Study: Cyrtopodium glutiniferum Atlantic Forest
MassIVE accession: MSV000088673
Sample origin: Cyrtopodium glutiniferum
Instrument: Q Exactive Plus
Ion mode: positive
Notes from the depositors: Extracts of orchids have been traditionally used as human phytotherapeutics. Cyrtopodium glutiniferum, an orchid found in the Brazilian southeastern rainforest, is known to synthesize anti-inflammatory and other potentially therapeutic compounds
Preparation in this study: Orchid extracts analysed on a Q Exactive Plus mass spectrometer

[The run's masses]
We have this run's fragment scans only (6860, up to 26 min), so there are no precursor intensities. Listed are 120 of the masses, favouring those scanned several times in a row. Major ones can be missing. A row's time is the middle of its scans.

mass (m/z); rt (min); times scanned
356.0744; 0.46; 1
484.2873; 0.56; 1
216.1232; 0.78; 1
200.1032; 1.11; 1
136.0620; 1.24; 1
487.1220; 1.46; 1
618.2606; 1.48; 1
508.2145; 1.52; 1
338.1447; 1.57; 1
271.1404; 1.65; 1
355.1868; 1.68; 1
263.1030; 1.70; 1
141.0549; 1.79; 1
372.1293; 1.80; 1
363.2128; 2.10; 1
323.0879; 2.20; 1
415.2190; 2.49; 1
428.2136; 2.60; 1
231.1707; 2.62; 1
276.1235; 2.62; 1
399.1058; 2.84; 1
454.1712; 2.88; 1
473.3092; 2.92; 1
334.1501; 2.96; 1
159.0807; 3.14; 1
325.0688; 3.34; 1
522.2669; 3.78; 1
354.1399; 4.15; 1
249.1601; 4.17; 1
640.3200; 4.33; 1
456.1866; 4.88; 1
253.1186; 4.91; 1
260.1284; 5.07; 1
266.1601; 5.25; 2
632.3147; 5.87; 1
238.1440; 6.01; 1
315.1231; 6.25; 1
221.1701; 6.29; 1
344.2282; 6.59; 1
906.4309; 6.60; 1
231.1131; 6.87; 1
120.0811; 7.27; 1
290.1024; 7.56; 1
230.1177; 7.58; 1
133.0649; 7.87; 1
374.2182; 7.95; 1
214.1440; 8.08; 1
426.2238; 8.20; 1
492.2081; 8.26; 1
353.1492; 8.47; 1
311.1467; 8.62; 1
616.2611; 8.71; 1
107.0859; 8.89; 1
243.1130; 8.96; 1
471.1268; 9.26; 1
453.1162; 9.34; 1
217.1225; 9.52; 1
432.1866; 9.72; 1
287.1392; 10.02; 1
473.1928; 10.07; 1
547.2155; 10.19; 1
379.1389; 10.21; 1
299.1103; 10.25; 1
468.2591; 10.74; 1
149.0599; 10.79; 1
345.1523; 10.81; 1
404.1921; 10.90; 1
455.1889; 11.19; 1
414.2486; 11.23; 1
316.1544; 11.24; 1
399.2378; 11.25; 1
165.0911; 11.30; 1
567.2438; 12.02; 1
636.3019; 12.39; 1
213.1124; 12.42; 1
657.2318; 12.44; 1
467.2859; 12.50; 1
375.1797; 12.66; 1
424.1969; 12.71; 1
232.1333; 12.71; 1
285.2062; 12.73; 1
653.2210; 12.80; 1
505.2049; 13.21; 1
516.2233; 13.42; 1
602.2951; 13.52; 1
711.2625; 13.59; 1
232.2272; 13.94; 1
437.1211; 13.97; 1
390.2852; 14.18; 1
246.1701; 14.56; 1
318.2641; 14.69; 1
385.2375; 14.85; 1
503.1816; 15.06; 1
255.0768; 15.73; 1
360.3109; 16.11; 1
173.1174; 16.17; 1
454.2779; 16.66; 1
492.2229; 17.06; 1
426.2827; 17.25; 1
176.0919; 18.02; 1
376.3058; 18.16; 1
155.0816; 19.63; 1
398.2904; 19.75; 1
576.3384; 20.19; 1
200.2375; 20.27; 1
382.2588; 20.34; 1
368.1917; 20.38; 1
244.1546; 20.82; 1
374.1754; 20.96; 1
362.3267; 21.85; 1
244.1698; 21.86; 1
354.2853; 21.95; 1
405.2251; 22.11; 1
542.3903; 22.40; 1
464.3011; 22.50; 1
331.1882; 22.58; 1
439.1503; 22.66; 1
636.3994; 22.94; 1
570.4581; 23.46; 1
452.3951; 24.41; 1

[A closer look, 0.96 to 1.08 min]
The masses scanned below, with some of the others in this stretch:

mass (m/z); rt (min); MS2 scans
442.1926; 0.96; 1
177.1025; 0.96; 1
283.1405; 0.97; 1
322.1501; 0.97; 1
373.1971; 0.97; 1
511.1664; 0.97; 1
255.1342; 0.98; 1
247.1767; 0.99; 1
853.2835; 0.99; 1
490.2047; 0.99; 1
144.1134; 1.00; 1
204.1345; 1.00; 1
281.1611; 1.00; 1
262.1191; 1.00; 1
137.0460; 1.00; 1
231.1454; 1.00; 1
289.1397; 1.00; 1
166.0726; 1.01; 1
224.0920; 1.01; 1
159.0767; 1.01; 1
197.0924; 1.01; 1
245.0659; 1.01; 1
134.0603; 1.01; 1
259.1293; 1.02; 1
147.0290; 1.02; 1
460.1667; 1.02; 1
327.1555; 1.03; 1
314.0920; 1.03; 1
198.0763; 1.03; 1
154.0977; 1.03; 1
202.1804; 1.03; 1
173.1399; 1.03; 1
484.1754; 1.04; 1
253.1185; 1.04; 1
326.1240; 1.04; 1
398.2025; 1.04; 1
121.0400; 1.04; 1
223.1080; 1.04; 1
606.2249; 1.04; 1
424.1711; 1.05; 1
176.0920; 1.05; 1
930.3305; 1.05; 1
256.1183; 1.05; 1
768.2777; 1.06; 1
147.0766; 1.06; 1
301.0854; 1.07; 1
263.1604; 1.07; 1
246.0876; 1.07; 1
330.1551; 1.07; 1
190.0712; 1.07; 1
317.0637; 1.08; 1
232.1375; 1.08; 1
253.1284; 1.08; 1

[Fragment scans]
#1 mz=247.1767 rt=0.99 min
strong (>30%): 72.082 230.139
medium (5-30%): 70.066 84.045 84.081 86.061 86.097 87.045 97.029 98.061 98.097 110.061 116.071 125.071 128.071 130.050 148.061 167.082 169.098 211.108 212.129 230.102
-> Low-mass fragments fit 98.097 C6H12N+, 98.061 C5H8NO+, 86.061 C4H8NO+, 84.081 C5H10N+, 72.082 C4H10N+. Possible markers: 84.081 (lysine or pipecolate immonium). Formula: undetermined. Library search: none.

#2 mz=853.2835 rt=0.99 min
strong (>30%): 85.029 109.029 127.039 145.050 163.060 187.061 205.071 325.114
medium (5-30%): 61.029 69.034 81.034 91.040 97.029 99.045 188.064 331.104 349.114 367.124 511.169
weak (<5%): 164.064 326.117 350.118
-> Tentative composition C32H53O26+.

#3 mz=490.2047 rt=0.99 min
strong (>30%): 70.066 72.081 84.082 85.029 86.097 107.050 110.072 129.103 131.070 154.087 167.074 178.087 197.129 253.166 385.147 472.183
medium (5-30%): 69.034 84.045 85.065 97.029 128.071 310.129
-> Low-mass fragments fit 154.087 C8H12NO2+, 110.072 C5H8N3+, 86.097 C5H12N+, 85.029 C4H5O2+, 84.082 C5H10N+. Possible markers: 110.072 (histidine immonium), 86.097 (leucine or isoleucine immonium), 84.082 (lysine or pipecolate immonium). Formula: undetermined. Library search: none.

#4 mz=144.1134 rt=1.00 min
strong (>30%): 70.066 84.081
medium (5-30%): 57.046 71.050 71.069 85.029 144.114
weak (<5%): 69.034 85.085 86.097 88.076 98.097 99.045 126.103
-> Ion C6H14N3O+, likely [M+H]+ of C6H13N3O; structure open.

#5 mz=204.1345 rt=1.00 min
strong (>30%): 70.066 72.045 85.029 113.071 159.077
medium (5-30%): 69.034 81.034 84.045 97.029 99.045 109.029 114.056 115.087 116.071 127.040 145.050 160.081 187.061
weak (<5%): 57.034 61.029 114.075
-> Neutral losses: C2H7N to 159.077, C3H9NO2 to 113.071. Fragment formulas: 159.077 C6H11N2O3+, 113.071 C5H9N2O+, 70.066 C4H8N+. Tentative composition C8H18N3O3+.

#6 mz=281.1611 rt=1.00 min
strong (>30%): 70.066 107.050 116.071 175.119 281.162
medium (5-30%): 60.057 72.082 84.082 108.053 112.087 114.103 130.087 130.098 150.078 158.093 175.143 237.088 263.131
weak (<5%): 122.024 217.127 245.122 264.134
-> Ion C13H21N4O3+, likely [M+H]+ of C13H20N4O3; structure open. Likely class: Carboxylic acids and derivatives.
Candidates for C13H20N4O3 [M+H]+, with the chance of each: NC(N)=NCCCC(NCc1ccccc1O)C(=O)O (0.10); something else (0.90)

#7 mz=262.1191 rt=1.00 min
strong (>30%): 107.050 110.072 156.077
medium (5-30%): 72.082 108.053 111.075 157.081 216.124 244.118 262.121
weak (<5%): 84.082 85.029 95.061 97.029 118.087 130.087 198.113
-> [M+H]+ of C13H15N3O3; best candidate, uncertain: O=C(O)C(Cc1cnc[nH]1)NCc1ccc(O)cc1. Likely class: Carboxylic acids and derivatives.
Candidates for C13H15N3O3 [M+H]+, with the chance of each: O=C(O)C(Cc1cnc[nH]1)NCc1ccc(O)cc1 (0.57); O=C(O)C(Cc1cnc[nH]1)NCc1ccccc1O (0.09); something else (0.34)

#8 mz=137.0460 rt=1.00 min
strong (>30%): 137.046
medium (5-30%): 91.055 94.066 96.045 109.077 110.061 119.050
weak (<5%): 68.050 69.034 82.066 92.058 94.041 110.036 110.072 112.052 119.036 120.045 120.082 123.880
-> Neutral losses: H2O to 119.036, HCN to 110.036. Ion C5H5N4O+, likely [M+H]+ of C5H4N4O; structure open.

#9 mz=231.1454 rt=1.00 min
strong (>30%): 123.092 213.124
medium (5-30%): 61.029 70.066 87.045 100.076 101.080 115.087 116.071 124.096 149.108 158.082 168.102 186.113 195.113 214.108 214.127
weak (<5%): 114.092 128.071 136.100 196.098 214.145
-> Tentative composition C9H19N4O3+. The call may need more than this one scan.

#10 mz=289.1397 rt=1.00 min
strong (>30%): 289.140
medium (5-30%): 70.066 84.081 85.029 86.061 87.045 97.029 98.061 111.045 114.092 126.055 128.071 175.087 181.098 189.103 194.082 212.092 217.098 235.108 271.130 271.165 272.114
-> Ion formula C12H21N2O6+; adduct and structure open.

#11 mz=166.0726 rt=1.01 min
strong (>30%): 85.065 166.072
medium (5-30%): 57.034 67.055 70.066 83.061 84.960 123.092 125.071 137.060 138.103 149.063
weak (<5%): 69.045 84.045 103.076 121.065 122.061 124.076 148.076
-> Tentative composition C6H8N5O+. The call may need more than this one scan. Much of the strong signal is not assigned to this ion.

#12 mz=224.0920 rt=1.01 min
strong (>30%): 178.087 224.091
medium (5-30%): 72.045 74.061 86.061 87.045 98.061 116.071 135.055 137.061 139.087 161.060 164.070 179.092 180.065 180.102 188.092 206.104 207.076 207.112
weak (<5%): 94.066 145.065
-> Ion formula C11H14NO4+; adduct and structure open.

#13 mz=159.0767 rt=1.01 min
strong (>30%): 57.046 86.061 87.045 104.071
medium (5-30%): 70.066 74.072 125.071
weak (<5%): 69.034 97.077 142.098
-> Ion formula C6H11N2O3+; adduct and structure open. Likely class: Carboxylic acids and derivatives.

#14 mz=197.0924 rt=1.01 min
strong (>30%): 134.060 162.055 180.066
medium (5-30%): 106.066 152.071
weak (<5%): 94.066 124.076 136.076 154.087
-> Ion formula C9H13N2O3+; adduct and structure open.

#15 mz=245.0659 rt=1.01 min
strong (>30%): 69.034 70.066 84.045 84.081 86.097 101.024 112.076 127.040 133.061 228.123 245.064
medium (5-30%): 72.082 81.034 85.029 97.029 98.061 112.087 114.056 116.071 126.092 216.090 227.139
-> Neutral losses: C6H8O6 to 69.034. Low-mass fragments fit 127.040 C6H7O3+, 101.024 C4H5O3+, 84.045 C4H6NO+, 70.066 C4H8N+, 69.034 C4H5O+. Possible markers: 84.045 (glutamate or glutamine fragment), 70.066 (proline immonium). Formula: undetermined. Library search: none.

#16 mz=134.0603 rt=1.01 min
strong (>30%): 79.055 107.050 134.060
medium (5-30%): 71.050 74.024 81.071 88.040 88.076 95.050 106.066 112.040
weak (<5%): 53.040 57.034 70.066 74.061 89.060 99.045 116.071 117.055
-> Ion formula C8H8NO+; adduct and structure open.
Candidates for C8H9NO2 [M+H-H2O]+, with the chance of each: 1,2,3,6-Tetrahydrophthalimide, O=C1NC(=O)C2CC=CCC12 (0.31); Phenylglycine, NC(C(=O)O)c1ccccc1 (0.04); something else (0.65)

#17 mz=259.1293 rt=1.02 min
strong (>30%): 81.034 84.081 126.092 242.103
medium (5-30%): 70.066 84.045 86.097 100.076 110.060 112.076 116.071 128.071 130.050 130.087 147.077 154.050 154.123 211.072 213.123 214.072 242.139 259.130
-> Ion formula C11H19N2O5+; adduct and structure open. Likely class: Carboxylic acids and derivatives.
Candidates for C11H15NO5 [M+NH4]+, with the chance of each: O=C(O)CCCC(NCc1ccco1)C(=O)O (0.20); CC(=O)OC(C)C(NCc1ccco1)C(=O)O (0.03); something else (0.77)

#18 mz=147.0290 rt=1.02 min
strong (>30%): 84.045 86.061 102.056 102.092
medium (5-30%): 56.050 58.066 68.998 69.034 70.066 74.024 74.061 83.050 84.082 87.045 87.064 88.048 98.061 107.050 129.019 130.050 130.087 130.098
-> Tentative composition C5H7O5+. The call may need more than this one scan. Much of the strong signal is not assigned to this ion.

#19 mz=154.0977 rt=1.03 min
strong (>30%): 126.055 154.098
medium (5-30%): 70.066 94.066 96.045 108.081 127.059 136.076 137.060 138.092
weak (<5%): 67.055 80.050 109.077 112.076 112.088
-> Fragment formulas: 96.045 C5H6NO+, 94.066 C6H8N+, 70.066 C4H8N+. Ion formula C7H12N3O+; adduct and structure open.

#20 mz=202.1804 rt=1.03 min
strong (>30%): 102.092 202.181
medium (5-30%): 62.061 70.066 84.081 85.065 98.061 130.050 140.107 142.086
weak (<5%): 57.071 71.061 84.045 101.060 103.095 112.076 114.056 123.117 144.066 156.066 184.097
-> Tentatively 4-Hydroxy-1-(2-hydroxyethyl)-2,2,6,6-tetramethylpiperidine, CC1(C)CC(O)CC(C)(C)N1CCO or a related isomer (C11H23NO2, [M+H]+).
Candidates for C11H23NO2 [M+H]+, with the chance of each: 4-Hydroxy-1-(2-hydroxyethyl)-2,2,6,6-tetramethylpiperidine, CC1(C)CC(O)CC(C)(C)N1CCO (0.23); something else (0.77)

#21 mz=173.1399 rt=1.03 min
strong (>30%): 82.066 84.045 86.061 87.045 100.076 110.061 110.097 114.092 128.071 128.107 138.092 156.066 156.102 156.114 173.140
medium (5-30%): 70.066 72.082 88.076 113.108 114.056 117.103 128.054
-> Neutral losses: NH3 to 156.114. Tentative composition C7H17N4O+.

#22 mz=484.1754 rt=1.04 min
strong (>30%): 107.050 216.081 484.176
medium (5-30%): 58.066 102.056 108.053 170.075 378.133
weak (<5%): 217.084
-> Low-mass fragments fit 107.050 C7H7O+, 102.056 C4H8NO2+. Formula candidates: C21H30N3O8S+ 0.24. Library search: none.

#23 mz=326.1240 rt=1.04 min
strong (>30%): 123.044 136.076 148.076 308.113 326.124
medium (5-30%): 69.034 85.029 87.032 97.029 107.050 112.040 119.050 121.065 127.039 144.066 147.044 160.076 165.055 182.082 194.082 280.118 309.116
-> Neutral losses: H2O to 308.113, CH2O2 to 280.118, C5H8O4 to 194.082, C8H13NO5 to 123.044. Likely N-Fructosyl tyrosine, O=C(O)C(Cc1ccc(O)cc1)NCC1(O)OC(CO)C(O)C1O or a close isomer (C15H21NO8, [M+H-H2O]+). Likely class: Carboxylic acids and derivatives.
Candidates for C15H21NO8 [M+H-H2O]+, with the chance of each: N-Fructosyl tyrosine, O=C(O)C(Cc1ccc(O)cc1)NCC1(O)OC(CO)C(O)C1O (0.25); N-(1-deoxy-fructopyranos-1-yl)-tyrosine betaine, O=C(O)C(Cc1ccc(O)cc1)NCC1(O)OCC(O)C(O)C1O (0.12); O=C(O)C(Cc1ccc(O)cc1)NCC(=O)C(O)C(O)C(O)CO (0.08); O=C(O)C(Cc1ccc(O)cc1)NC1(CO)OC(CO)C(O)C1O (0.07); something else (0.48)

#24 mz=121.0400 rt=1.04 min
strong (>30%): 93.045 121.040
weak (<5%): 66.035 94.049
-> Neutral losses: CO to 93.045. Ion C6H5N2O+, likely [M+H]+ of C6H4N2O; structure open.

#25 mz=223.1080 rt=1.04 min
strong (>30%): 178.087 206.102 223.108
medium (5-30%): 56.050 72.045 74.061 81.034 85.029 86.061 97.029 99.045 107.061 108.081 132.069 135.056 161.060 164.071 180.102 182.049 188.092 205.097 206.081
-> Neutral losses: NH3 to 206.081, HNCO to 180.102, CH3NO to 178.087. Ion C11H15N2O3+, likely [M+H]+ of C11H14N2O3; structure open.

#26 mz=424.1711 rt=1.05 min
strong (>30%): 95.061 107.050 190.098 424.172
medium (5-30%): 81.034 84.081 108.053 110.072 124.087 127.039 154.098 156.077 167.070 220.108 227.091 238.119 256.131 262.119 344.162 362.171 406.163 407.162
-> Neutral losses: H2O to 406.163, C6H10O5 to 262.119. Low-mass fragments fit 156.077 C6H10N3O2+, 110.072 C5H8N3+, 107.050 C7H7O+, 95.061 C5H7N2+, 81.034 C5H5O+. Possible markers: 110.072 (histidine immonium). Formula candidates: C19H26N3O8+ 0.36. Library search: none.

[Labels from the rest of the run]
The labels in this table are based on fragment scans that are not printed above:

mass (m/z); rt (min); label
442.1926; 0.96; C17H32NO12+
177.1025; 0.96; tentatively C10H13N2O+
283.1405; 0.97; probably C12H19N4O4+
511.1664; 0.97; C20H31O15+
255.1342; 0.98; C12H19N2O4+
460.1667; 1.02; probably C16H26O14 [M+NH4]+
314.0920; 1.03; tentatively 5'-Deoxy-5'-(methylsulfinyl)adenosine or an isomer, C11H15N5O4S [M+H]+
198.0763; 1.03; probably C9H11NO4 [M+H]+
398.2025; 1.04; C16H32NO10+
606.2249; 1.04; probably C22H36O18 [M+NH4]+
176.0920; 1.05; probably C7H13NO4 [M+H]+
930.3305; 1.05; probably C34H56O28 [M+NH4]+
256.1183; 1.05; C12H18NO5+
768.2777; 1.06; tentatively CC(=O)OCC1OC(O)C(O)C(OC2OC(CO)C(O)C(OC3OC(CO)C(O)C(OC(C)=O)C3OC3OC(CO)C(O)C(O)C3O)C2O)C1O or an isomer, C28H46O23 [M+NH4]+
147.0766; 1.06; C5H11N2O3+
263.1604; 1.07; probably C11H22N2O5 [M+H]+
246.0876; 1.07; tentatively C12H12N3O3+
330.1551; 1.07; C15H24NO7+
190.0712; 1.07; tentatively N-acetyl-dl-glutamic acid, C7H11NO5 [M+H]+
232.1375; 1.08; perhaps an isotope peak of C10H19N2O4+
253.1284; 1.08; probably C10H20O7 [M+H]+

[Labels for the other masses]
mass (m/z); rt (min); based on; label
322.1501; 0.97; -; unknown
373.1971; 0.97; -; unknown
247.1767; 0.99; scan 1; unknown
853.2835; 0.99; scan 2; tentatively C32H53O26+
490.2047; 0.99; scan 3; unknown
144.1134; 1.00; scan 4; probably C6H13N3O [M+H]+
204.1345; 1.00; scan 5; tentatively C8H18N3O3+
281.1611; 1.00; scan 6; probably C13H20N4O3 [M+H]+
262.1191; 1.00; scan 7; tentatively O=C(O)C(Cc1cnc[nH]1)NCc1ccc(O)cc1, C13H15N3O3 [M+H]+
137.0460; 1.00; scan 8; probably C5H4N4O [M+H]+
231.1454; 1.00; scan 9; tentatively C9H19N4O3+
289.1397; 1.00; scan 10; C12H21N2O6+
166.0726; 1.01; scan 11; tentatively C6H8N5O+ (the spectrum may be mixed)
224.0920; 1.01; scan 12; C11H14NO4+
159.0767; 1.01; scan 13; C6H11N2O3+
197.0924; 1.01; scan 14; C9H13N2O3+
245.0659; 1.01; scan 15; unknown
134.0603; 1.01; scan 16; C8H8NO+
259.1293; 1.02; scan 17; C11H19N2O5+
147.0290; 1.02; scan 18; tentatively C5H7O5+ (the spectrum may be mixed)
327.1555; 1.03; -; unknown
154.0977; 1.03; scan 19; probably C7H12N3O+
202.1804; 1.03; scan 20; tentatively 4-Hydroxy-1-(2-hydroxyethyl)-2,2,6,6-tetramethylpiperidine or an isomer, C11H23NO2 [M+H]+, usually a lab contaminant
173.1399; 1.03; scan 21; tentatively C7H17N4O+
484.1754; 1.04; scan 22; unknown
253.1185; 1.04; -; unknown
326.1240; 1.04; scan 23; likely N-Fructosyl tyrosine or an isomer, C15H21NO8 [M+H-H2O]+
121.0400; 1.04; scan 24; probably C6H4N2O [M+H]+
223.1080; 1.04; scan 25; probably C11H14N2O3 [M+H]+
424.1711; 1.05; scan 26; unknown
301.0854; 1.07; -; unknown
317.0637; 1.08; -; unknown